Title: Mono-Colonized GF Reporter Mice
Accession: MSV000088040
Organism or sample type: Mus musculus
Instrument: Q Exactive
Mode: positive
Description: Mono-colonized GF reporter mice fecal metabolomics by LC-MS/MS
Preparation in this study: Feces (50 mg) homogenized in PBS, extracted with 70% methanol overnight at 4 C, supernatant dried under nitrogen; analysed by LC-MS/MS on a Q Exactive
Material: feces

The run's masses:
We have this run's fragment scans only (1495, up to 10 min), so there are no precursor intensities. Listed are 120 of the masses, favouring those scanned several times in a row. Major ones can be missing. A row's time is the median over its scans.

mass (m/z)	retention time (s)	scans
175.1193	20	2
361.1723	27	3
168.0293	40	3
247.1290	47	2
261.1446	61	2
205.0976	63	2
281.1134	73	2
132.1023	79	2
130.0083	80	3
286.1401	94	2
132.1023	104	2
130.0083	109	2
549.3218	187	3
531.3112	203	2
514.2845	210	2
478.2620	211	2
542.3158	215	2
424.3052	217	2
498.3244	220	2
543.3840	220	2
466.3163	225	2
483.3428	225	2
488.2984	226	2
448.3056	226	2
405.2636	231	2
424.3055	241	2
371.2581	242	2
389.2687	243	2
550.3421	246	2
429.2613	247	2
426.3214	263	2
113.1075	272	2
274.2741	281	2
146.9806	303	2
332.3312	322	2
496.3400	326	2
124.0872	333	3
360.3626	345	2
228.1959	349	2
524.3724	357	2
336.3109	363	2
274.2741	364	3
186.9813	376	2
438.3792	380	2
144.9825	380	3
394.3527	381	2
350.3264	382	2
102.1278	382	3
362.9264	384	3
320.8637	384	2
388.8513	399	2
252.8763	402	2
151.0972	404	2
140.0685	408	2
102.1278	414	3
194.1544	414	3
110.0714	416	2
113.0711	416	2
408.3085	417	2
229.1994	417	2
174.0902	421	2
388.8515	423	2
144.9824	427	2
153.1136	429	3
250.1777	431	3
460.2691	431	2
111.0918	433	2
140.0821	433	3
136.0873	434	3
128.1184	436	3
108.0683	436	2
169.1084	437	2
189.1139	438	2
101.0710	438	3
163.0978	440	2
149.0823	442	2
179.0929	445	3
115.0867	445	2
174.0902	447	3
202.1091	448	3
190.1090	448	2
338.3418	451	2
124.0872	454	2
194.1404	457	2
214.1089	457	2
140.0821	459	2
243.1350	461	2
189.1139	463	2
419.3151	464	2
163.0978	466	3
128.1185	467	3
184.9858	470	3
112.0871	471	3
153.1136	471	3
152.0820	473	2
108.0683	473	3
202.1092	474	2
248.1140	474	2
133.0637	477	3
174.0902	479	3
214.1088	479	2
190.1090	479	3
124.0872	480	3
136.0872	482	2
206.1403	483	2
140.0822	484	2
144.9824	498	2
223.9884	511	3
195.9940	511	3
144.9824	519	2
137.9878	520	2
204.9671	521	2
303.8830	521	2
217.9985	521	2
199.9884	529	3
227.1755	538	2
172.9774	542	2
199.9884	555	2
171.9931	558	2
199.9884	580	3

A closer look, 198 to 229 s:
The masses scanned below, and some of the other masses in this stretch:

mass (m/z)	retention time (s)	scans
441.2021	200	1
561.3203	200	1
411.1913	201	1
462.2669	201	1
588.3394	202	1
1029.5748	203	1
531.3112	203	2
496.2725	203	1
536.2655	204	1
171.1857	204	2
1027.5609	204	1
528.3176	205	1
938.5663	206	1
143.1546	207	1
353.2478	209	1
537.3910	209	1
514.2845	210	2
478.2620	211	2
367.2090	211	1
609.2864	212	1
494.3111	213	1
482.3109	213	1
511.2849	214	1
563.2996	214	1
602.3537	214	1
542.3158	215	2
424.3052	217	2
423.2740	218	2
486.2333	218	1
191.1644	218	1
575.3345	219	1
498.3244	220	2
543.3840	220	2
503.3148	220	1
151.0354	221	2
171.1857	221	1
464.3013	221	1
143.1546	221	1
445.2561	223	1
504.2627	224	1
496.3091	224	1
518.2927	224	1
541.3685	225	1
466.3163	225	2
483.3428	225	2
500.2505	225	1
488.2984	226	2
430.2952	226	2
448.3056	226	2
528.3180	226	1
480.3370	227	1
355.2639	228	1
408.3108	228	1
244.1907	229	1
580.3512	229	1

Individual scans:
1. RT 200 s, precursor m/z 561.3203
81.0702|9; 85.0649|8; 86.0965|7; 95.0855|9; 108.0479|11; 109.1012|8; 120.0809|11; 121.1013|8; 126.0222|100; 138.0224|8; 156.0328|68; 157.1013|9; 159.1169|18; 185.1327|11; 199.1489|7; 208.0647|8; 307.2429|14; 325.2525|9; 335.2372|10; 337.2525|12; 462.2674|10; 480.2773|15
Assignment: Best ion formula, uncertain: C27H49N2O8S+.
Possible structures for C27H45NO8S [M+NH4]+ (probability): CC(CCC(=O)NCCS(=O)(=O)O)C1CCC2C3C(O)CC4CC(O)C(C(=O)O)CC4(C)C3CCC12C 0.16 | other 0.84
Fragment ions: 81.0702 C6H9+ | 85.0649 C5H9O+ | 86.0965 C5H12N+ | 95.0855 C7H11+ | 108.0479 C3H10NOS+ | 109.1012 C8H13+ | 120.0809 C8H10N+ | 121.1013 C9H13+ | 126.0222 C2H8NO3S+ | 138.0224 C3H8NO3S+ | 156.0328 C3H10NO4S+ | 157.1013 C12H13+ | 159.1169 C12H15+ | 185.1327 C14H17+ | 199.1489 C15H19+ | 208.0647 C7H14NO4S+ | 462.2674 C26H40NO4S+ | 480.2773 C26H42NO5S+

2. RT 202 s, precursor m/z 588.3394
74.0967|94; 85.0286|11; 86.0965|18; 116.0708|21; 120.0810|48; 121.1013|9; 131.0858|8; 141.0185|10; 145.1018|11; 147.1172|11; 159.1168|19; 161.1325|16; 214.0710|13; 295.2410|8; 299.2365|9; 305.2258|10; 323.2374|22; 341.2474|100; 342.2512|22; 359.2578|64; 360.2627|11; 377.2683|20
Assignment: Low-mass fragments fit 161.1325 C12H17+, 159.1168 C12H15+, 147.1172 C11H15+, 145.1018 C11H13+, 141.0185 C6H5O4+, 131.0858 C10H11+, 121.1013 C9H13+, 120.0810 C8H10N+, 116.0708 C5H10NO2+, 86.0965 C5H12N+, 85.0286 C4H5O2+, 74.0967 C4H12N+. Often a marker: 120.0810 (phenylalanine immonium), 86.0965 (leucine or isoleucine immonium); isomers are possible.

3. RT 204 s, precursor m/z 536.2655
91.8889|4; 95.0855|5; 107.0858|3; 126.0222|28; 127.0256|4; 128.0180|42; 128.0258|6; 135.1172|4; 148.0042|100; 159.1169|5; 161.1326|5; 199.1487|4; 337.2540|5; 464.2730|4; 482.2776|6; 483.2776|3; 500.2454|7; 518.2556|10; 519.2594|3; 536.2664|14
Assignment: C26H43NNaO7S+; most likely C26H43NO7S as [M+Na]+. No structure assigned. This scan alone may not settle the call.
Possible structures for C26H43NO7S [M+Na]+ (probability): 7-oxo-taurodeoxycholate, CC(CCC(=O)NCCS(=O)(=O)O)C1CCC2C3C(=O)CC4CC(O)CCC4(C)C3CC(O)C12C 0.10 | other 0.90
Fragment ions: 95.0855 C7H11+ | 126.0222 C2H8NO3S+ | 148.0042 C2H7NNaO3S+ | 159.1169 C12H15+ | 161.1326 C12H17+ | 518.2556 C26H41NNaO6S+ loss of H2O | 536.2664 precursor

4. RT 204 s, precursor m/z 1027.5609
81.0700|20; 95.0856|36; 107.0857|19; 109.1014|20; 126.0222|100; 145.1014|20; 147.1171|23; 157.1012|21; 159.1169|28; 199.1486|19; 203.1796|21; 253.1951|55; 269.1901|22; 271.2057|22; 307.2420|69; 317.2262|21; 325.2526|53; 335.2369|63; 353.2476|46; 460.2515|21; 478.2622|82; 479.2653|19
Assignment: C52H87N2O14S2+; most likely C26H43NO7S as [2M+H]+. No structure assigned. This ion alone may not settle the call.
Fragment ions: 81.0700 C6H9+ | 95.0856 C7H11+ | 107.0857 C8H11+ | 109.1014 C8H13+ | 126.0222 C2H8NO3S+ | 145.1014 C11H13+ | 147.1171 C11H15+ | 157.1012 C12H13+ | 159.1169 C12H15+ | 199.1486 C15H19+ | 203.1796 C15H23+ | 253.1951 C19H25+ | 269.1901 C19H25O+ | 271.2057 C19H27O+ | 325.2526 C23H33O+ | 460.2515 C26H38NO4S+

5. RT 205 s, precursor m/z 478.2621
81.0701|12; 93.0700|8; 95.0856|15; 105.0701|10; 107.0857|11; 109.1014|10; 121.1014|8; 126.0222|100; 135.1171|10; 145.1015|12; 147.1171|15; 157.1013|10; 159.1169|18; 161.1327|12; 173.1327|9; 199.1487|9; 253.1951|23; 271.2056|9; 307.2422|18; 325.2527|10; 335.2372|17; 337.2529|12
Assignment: Composition C26H40NO5S+; not identified further. Possibly formed in the source.
Fragment ions: 81.0701 C6H9+ | 93.0700 C7H9+ | 95.0856 C7H11+ | 105.0701 C8H9+ | 107.0857 C8H11+ | 109.1014 C8H13+ | 121.1014 C9H13+ | 126.0222 C2H8NO3S+ | 135.1171 C10H15+ | 145.1015 C11H13+ | 147.1171 C11H15+ | 157.1013 C12H13+ | 159.1169 C12H15+ | 161.1327 C12H17+ | 173.1327 C13H17+ | 199.1487 C15H19+ | 253.1951 C19H25+ | 271.2056 C19H27O+ | 307.2422 C23H31+ | 325.2527 C23H33O+ | 335.2372 C24H31O+ | 337.2529 C24H33O+

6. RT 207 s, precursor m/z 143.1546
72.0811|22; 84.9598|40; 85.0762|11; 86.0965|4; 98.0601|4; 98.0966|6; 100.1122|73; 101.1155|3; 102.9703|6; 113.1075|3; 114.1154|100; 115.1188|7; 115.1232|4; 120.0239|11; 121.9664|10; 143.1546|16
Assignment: C8H19N2+; most likely C8H18N2 as [M+H]+. No structure assigned.
Fragment ions: 72.0811 C4H10N+ loss of C4H9N | 85.0762 C4H9N2+ loss of C4H10 | 98.0966 C6H12N+ loss of C2H7N | 100.1122 C6H14N+ loss of C2H5N | 143.1546 precursor

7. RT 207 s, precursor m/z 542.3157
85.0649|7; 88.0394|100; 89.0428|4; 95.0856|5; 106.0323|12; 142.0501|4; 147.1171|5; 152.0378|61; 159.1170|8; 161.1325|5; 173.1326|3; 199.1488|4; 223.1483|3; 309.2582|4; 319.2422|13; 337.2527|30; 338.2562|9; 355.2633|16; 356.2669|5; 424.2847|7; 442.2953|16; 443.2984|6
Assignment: C28H48NO7S+; most likely C28H47NO7S as [M+H]+. No structure assigned.
Fragment ions: 85.0649 C5H9O+ | 88.0394 C3H6NO2+ | 95.0856 C7H11+ | 106.0323 C3H8NOS+ | 147.1171 C11H15+ | 152.0378 C4H10NO3S+ | 159.1170 C12H15+ | 161.1325 C12H17+ | 355.2633 C24H35O2+ | 424.2847 C27H38NO3+ | 442.2953 C27H40NO4+

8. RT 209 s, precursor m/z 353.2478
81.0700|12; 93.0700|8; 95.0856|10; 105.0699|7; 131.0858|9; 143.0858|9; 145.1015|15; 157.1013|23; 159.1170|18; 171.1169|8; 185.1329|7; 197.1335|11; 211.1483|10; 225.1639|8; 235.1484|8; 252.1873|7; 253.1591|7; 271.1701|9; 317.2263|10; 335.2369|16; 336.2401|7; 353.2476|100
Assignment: Composition C24H33O2+; not identified further.
Fragment ions: 81.0700 C6H9+ | 93.0700 C7H9+ | 95.0856 C7H11+ | 105.0699 C8H9+ | 131.0858 C10H11+ | 143.0858 C11H11+ | 145.1015 C11H13+ | 157.1013 C12H13+ | 159.1170 C12H15+ | 171.1169 C13H15+ | 185.1329 C14H17+ | 197.1335 C15H17+ | 211.1483 C16H19+ | 225.1639 C17H21+ | 235.1484 C18H19+ | 252.1873 C19H24+• | 253.1591 C18H21O+ | 271.1701 C18H23O2+ loss of C6H10 | 317.2263 C24H29+ loss of 2 H2O | 335.2369 C24H31O+ loss of H2O | 353.2476 precursor

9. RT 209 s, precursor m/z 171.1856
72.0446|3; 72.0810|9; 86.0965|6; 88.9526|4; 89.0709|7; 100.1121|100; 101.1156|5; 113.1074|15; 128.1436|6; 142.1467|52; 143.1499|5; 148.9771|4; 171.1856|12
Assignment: C10H23N2+; most likely C10H22N2 as [M+H]+. No structure assigned.
Possible structures for C10H22N2 [M+H]+ (probability): N,N,N',N'-tetraethylethene-1,2-diamine, CCN(C=CN(CC)CC)CC 0.17 | other 0.83
Fragment ions: 72.0810 C4H10N+ loss of C6H13N | 86.0965 C5H12N+ loss of C5H11N | 100.1121 C6H14N+ loss of C4H9N | 113.1074 C6H13N2+ loss of C4H10 | 128.1436 C8H18N+ loss of C2H5N | 171.1856 precursor

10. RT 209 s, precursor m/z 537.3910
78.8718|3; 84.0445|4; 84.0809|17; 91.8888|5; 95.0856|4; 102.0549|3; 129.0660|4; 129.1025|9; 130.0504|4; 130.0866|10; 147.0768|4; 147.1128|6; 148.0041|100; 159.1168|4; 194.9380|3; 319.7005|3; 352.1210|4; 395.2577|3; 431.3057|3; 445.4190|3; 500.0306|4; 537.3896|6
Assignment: C30H53N2O6+; most likely C30H52N2O6 as [M+H]+. No structure assigned. This scan alone may not settle the call.
Fragment ions: 84.0445 C4H6NO+ | 84.0809 C5H10N+ | 129.0660 C5H9N2O2+ | 129.1025 C6H13N2O+ | 130.0866 C6H12NO2+ | 147.0768 C5H11N2O3+ | 147.1128 C6H15N2O2+ | 159.1168 C12H15+ | 537.3896 precursor

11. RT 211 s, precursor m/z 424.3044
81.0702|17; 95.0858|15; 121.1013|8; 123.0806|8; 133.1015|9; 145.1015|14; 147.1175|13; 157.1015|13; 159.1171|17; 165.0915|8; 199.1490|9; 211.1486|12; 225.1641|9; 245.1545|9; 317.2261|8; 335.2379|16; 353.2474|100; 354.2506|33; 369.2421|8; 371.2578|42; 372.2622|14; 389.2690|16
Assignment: C24H42NO5+; most likely C24H38O5 as [M+NH4]+. No structure assigned. Likely class: Steroids and steroid derivatives.
Possible structures for C24H38O5 [M+NH4]+ (probability): 3beta,7alpha,12alpha-Trihydroxychol-5-en-24-oic Acid, CC(CCC(=O)O)C1CCC2C3C(O)C=C4CC(O)CCC4(C)C3CC(O)C12C 0.35 | other 0.65
Fragment ions: 81.0702 C6H9+ | 95.0858 C7H11+ | 121.1013 C9H13+ | 123.0806 C8H11O+ | 133.1015 C10H13+ | 145.1015 C11H13+ | 147.1175 C11H15+ | 157.1015 C12H13+ | 159.1171 C12H15+ | 165.0915 C10H13O2+ | 199.1490 C15H19+ | 211.1486 C16H19+ | 225.1641 C17H21+ | 335.2379 C24H31O+ | 353.2474 C24H33O2+ | 371.2578 C24H35O3+ loss of 2 H2O + NH3 | 389.2690 C24H37O4+ loss of H2O + NH3

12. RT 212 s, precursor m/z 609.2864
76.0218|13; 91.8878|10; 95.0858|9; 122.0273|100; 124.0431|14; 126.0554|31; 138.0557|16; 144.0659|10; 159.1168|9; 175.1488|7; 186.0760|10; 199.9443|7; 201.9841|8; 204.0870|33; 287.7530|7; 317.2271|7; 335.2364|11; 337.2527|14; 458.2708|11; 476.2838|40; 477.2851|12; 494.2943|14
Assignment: Low-mass fragments fit 159.1168 C12H15+, 144.0659 C6H10NO3+, 138.0557 C7H8NO2+, 126.0554 C6H8NO2+, 95.0858 C7H11+.

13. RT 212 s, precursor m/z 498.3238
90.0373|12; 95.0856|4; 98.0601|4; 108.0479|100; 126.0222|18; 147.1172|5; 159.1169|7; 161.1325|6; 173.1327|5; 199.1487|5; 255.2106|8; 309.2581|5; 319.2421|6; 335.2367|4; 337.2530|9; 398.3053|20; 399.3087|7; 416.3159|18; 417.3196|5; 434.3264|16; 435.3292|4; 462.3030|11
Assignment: C27H48NO5S+; most likely C27H47NO5S as [M+H]+. No structure assigned. Likely class: Steroids and steroid derivatives.
Possible structures for C27H47NO5S [M+H]+ (probability): CC(CCC(=O)NCCS(C)=O)C1CCC2C3C(O)CC4CC(O)CCC4(C)C3CC(O)C12C 0.19 | CC(CCC(=O)NCCS(C)=O)C1CCC2C3C(O)C(O)C4CC(O)CCC4(C)C3CCC12C (in silico) 0.11 | other 0.70
Fragment ions: 90.0373 C3H8NS+ | 95.0856 C7H11+ | 108.0479 C3H10NOS+ | 126.0222 C2H8NO3S+ | 147.1172 C11H15+ | 159.1169 C12H15+ | 161.1325 C12H17+ | 173.1327 C13H17+ | 199.1487 C15H19+ | 255.2106 C19H27+ | 319.2421 C24H31+ | 335.2367 C24H31O+ | 337.2530 C24H33O+ | 398.3053 C26H40NO2+ | 416.3159 C26H42NO3+ | 434.3264 C26H44NO4+ loss of CH4OS | 462.3030 C27H44NO3S+ loss of 2 H2O

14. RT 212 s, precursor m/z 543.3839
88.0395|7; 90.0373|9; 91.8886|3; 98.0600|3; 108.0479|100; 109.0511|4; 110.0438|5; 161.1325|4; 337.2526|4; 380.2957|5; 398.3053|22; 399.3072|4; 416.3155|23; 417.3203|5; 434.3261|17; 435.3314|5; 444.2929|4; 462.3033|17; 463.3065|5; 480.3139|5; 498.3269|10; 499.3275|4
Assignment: Best ion formula, uncertain: C29H55N2O5S+.
Fragment ions: 88.0395 C3H6NO2+ | 90.0373 C3H8NS+ | 108.0479 C3H10NOS+ | 161.1325 C12H17+ | 337.2526 C16H37N2O3S+ | 380.2957 C26H38NO+ | 398.3053 C26H40NO2+ | 416.3155 C26H42NO3+ | 434.3261 C26H44NO4+ | 444.2929 C27H42NO2S+ | 462.3033 C27H44NO3S+ | 480.3139 C27H46NO4S+ | 498.3269 C27H48NO5S+ loss of C2H7N

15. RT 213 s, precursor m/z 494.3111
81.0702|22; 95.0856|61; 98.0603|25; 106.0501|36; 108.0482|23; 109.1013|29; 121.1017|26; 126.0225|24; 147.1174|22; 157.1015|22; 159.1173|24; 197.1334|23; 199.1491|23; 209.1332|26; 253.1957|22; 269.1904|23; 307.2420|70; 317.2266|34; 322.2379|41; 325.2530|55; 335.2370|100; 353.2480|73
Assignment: Composition C27H44NO7+; not identified further.
Fragment ions: 81.0702 C6H9+ | 95.0856 C7H11+ | 98.0603 C5H8NO+ | 106.0501 C3H8NO3+ | 109.1013 C8H13+ | 121.1017 C9H13+ | 147.1174 C11H15+ | 157.1015 C12H13+ | 159.1173 C12H15+ | 197.1334 C15H17+ | 199.1491 C15H19+ | 209.1332 C16H17+ | 253.1957 C19H25+ | 269.1904 C19H25O+ | 317.2266 C24H29+ | 322.2379 C19H32NO3+ | 325.2530 C23H33O+ | 335.2370 C24H31O+ | 353.2480 C24H33O2+

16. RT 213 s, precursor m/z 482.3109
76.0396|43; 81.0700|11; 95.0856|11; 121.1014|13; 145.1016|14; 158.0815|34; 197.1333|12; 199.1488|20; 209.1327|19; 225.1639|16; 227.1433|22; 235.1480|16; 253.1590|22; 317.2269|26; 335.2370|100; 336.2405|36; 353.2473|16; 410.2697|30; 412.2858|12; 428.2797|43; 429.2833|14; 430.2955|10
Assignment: C26H44NO7+; most likely C26H43NO7 as [M+H]+. No structure assigned.
Possible structures for C26H43NO7 [M+H]+ (probability): CC(CCC(=O)NCC(=O)O)C1CCC2C3C(O)CC4C(O)C(O)CCC4(C)C3CC(O)C12C 0.06 | CC(CCC(=O)NCC(=O)O)C1CCC2C3C(O)C(O)C4CC(O)CCC4(C)C3CC(O)C12C (in silico) 0.05 | CC(CCC(=O)NCC(=O)O)C1CCC2C3C(O)CC4CC(O)CC(O)C4(C)C3CC(O)C12C (in silico) 0.03 | other 0.86
Fragment ions: 76.0396 C2H6NO2+ | 81.0700 C6H9+ | 95.0856 C7H11+ | 121.1014 C9H13+ | 145.1016 C11H13+ | 158.0815 C7H12NO3+ | 197.1333 C15H17+ | 199.1488 C15H19+ | 209.1327 C16H17+ | 225.1639 C17H21+ | 227.1433 C16H19O+ | 235.1480 C18H19+ | 253.1590 C18H21O+ | 317.2269 C24H29+ | 335.2370 C24H31O+ | 353.2473 C24H33O2+ | 410.2697 C26H36NO3+ | 428.2797 C26H38NO4+ loss of 3 H2O

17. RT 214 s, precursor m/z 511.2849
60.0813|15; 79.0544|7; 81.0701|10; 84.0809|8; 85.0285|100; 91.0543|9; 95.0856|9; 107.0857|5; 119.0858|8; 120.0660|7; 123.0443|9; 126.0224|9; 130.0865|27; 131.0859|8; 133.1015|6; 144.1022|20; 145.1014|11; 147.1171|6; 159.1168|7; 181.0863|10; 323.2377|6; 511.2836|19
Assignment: Low-mass fragments fit 159.1168 C12H15+, 147.1171 C11H15+, 145.1014 C11H13+, 144.1022 C7H14NO2+, 133.1015 C10H13+, 131.0859 C10H11+, 130.0865 C6H12NO2+, 123.0443 C7H7O2+, 120.0660 C4H10NO3+, 119.0858 C9H11+, 107.0857 C8H11+, 95.0856 C7H11+, 91.0543 C7H7+, 85.0285 C4H5O2+, 84.0809 C5H10N+, 81.0701 C6H9+, 79.0544 C6H7+, 60.0813 C3H10N+. Often a marker: 85.0285 (the acylcarnitine marker); isomers are possible. Tentative formulas, best first: C26H43N2O6S+, score 0.23.

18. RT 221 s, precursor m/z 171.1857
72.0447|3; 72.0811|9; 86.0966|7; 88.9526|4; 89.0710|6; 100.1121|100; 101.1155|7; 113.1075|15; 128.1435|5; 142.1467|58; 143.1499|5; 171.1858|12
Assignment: C10H23N2+; most likely C10H22N2 as [M+H]+. No structure assigned.
Possible structures for C10H22N2 [M+H]+ (probability): N,N,N',N'-tetraethylethene-1,2-diamine, CCN(C=CN(CC)CC)CC 0.17 | other 0.83
Fragment ions: 72.0811 C4H10N+ loss of C6H13N | 86.0966 C5H12N+ loss of C5H11N | 100.1121 C6H14N+ loss of C4H9N | 113.1075 C6H13N2+ loss of C4H10 | 128.1435 C8H18N+ loss of C2H5N | 171.1858 precursor

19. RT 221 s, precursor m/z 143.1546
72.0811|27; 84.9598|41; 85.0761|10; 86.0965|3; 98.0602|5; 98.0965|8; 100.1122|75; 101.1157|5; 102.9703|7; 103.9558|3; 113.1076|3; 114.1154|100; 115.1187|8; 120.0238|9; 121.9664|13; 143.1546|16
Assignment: C8H19N2+; most likely C8H18N2 as [M+H]+. No structure assigned.
Fragment ions: 72.0811 C4H10N+ loss of C4H9N | 85.0761 C4H9N2+ loss of C4H10 | 98.0965 C6H12N+ loss of C2H7N | 100.1122 C6H14N+ loss of C2H5N | 143.1546 precursor

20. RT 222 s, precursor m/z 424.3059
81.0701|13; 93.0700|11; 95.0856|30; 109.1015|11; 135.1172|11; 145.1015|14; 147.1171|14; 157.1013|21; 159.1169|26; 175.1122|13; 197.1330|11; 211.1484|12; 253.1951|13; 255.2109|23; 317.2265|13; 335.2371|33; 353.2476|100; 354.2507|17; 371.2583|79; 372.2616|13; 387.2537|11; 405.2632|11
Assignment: [M+NH4]+ of C24H38O5. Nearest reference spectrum 3-Dehydrocholic acid, CC(CCC(=O)O)C1CCC2C3C(O)CC4CC(=O)CCC4(C)C3CC(O)C12C; the fit is partial, so an isomer is as likely.
Fragment ions: 81.0701 C6H9+ | 93.0700 C7H9+ | 95.0856 C7H11+ | 145.1015 C11H13+ | 147.1171 C11H15+ | 157.1013 C12H13+ | 159.1169 C12H15+ | 197.1330 C15H17+ | 211.1484 C16H19+ | 335.2371 C24H31O+ | 353.2476 C24H33O2+ | 371.2583 C24H35O3+ loss of 2 H2O + NH3

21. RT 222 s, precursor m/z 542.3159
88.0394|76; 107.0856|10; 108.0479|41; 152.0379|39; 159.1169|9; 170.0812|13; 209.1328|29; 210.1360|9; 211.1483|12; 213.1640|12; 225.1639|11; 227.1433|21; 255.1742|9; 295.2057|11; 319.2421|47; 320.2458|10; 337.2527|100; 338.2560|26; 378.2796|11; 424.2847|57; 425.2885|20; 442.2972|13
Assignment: C28H48NO7S+; most likely C28H47NO7S as [M+H]+. No structure assigned.
Possible structures for C28H47NO7S [M+H]+ (probability): CC(CCC(=O)NC(CS(C)=O)C(=O)O)C1CCC2C3C(O)CC4CC(O)CCC4(C)C3CC(O)C12C (in silico) 0.15 | other 0.85
Fragment ions: 88.0394 C3H6NO2+ | 107.0856 C8H11+ | 108.0479 C3H10NOS+ | 152.0379 C4H10NO3S+ | 159.1169 C12H15+ | 170.0812 C8H12NO3+ | 209.1328 C16H17+ | 211.1483 C16H19+ | 213.1640 C16H21+ | 225.1639 C17H21+ | 227.1433 C16H19O+ | 255.1742 C18H23O+ | 295.2057 C21H27O+ | 378.2796 C26H36NO+ | 424.2847 C27H38NO3+ | 442.2972 C27H40NO4+

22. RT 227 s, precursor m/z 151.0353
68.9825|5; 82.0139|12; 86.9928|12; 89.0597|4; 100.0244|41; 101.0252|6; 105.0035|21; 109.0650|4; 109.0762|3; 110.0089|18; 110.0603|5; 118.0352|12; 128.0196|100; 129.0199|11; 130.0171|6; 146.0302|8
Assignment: Likely magnesium adduct ion: MgC5H7N2O2+.

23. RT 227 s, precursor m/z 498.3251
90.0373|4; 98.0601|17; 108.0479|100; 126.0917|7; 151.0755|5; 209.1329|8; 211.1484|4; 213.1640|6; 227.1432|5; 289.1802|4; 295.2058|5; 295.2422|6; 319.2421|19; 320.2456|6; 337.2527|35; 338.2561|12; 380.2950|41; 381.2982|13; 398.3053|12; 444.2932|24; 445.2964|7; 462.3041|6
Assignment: Tentatively CC(CCC(=O)NCCS(C)=O)C1CCC2C3C(O)CC4CC(O)CCC4(C)C3CC(O)C12C (C27H47NO5S, [M+H]+).
Possible structures for C27H47NO5S [M+H]+ (probability): CC(CCC(=O)NCCS(C)=O)C1CCC2C3C(O)CC4CC(O)CCC4(C)C3CC(O)C12C 0.56 | other 0.44
Fragment ions: 90.0373 C3H8NS+ | 98.0601 C5H8NO+ | 108.0479 C3H10NOS+ | 126.0917 C7H12NO+ | 151.0755 C9H11O2+ | 209.1329 C16H17+ | 211.1484 C16H19+ | 213.1640 C16H21+ | 227.1432 C16H19O+ | 289.1802 C18H25O3+ | 319.2421 C24H31+ | 337.2527 C24H33O+ | 380.2950 C26H38NO+ | 398.3053 C26H40NO2+ | 444.2932 C27H42NO2S+ loss of 3 H2O | 462.3041 C27H44NO3S+ loss of 2 H2O

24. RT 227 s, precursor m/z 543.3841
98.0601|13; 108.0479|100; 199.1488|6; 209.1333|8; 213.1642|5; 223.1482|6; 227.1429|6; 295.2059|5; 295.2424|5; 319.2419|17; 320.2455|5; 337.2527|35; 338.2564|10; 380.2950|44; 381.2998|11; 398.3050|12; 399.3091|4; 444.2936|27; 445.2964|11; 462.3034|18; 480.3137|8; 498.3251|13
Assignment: Low-mass fragments fit 98.0601 C5H8NO+. Tentative formulas, best first: C29H55N2O5S+, score 0.09.

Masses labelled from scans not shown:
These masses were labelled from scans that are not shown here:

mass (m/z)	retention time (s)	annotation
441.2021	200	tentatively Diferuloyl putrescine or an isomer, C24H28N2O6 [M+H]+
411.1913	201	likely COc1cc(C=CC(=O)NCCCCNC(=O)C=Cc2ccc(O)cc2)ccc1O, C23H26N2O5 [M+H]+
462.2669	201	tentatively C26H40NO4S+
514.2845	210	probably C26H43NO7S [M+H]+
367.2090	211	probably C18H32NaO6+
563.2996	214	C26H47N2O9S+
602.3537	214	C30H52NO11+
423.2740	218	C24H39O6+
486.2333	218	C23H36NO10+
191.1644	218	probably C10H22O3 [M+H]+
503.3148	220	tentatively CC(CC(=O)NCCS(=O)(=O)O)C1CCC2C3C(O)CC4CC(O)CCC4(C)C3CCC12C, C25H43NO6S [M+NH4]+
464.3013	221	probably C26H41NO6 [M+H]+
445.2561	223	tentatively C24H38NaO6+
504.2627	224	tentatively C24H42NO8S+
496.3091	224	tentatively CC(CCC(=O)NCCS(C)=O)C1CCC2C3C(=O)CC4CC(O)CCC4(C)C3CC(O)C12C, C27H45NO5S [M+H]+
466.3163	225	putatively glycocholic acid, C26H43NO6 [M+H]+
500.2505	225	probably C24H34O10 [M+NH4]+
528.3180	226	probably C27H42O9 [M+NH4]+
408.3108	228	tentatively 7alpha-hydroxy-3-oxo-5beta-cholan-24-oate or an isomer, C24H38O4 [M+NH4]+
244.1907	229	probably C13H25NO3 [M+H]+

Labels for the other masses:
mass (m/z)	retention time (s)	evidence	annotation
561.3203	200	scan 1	tentatively C27H49N2O8S+
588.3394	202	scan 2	unknown
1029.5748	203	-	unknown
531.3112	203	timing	probably [M+NH4]+ of the molecule that gives 536.2655 (C26H43NO7S)
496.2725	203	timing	probably [M+H-H2O]+ of the molecule that gives 1027.5609 (C26H43NO7S)
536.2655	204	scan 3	probably C26H43NO7S [M+Na]+
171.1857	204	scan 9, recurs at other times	probably C10H22N2 [M+H]+ (perhaps background, or a peak's tail)
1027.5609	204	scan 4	probably C26H43NO7S [2M+H]+
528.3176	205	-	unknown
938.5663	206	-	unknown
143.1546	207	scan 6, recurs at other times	probably C8H18N2 [M+H]+ (perhaps background, or a peak's tail)
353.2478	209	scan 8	C24H33O2+
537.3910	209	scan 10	probably C30H52N2O6 [M+H]+
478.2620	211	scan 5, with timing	probably [M+H-2H2O]+ of the molecule that gives 514.2845 (C26H43NO7S)
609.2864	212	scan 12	unknown
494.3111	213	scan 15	C27H44NO7+
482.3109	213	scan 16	probably C26H43NO7 [M+H]+
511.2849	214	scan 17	unknown
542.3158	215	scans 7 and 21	probably C28H47NO7S [M+H]+
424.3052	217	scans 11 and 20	tentatively 3-Dehydrocholic acid or an isomer, C24H38O5 [M+NH4]+
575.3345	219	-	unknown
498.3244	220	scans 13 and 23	tentatively CC(CCC(=O)NCCS(C)=O)C1CCC2C3C(O)CC4CC(O)CCC4(C)C3CC(O)C12C, C27H47NO5S [M+H]+
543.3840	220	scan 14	tentatively C29H55N2O5S+
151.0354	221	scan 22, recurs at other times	probably a magnesium adduct ion (perhaps background, or a peak's tail)
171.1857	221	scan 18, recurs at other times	probably C10H22N2 [M+H]+ (perhaps background, or a peak's tail)
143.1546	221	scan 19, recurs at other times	probably C8H18N2 [M+H]+ (perhaps background, or a peak's tail)
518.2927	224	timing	probably [M+Na]+ of the molecule that gives 496.3091 (C27H45NO5S)
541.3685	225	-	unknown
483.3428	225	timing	probably [M+NH4]+ of the molecule that gives 466.3163 (putatively glycocholic acid)
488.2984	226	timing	probably [M+Na]+ of the molecule that gives 466.3163 (putatively glycocholic acid)
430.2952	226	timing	probably [M+H-2H2O]+ of the molecule that gives 466.3163 (putatively glycocholic acid)
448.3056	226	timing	probably [M+H-H2O]+ of the molecule that gives 466.3163 (putatively glycocholic acid)
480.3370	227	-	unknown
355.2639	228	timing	probably [M+H-2H2O]+ of the molecule that gives 408.3108 (tentatively 7alpha-hydroxy-3-oxo-5beta-cholan-24-oate or an isomer)
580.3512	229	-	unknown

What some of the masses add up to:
- At 204 s, 2 masses probably come from one molecule, C26H43NO7S: 536.2655 [M+Na]+ and 531.3112 [M+NH4]+.
- At 204 s, 2 masses probably come from one molecule, C26H43NO7S: 1027.5609 [2M+H]+ and 496.2725 [M+H-H2O]+.
- At 210 s, 2 masses probably come from one molecule, C26H43NO7S: 514.2845 [M+H]+ and 478.2620 [M+H-2H2O]+.
- At 224 s, 2 masses probably come from one molecule, tentatively CC(CCC(=O)NCCS(C)=O)C1CCC2C3C(=O)CC4CC(O)CCC4(C)C3CC(O)C12C (C27H45NO5S): 496.3091 [M+H]+ and 518.2927 [M+Na]+.
- At 225 s, 5 masses probably come from one molecule, putatively glycocholic acid (C26H43NO6): 466.3163 [M+H]+, 488.2984 [M+Na]+, 483.3428 [M+NH4]+, 448.3056 [M+H-H2O]+ and 430.2952 [M+H-2H2O]+.
- At 228 s, 2 masses probably come from one molecule, tentatively 7alpha-hydroxy-3-oxo-5beta-cholan-24-oate or an isomer (C24H38O4): 408.3108 [M+NH4]+ and 355.2639 [M+H-2H2O]+.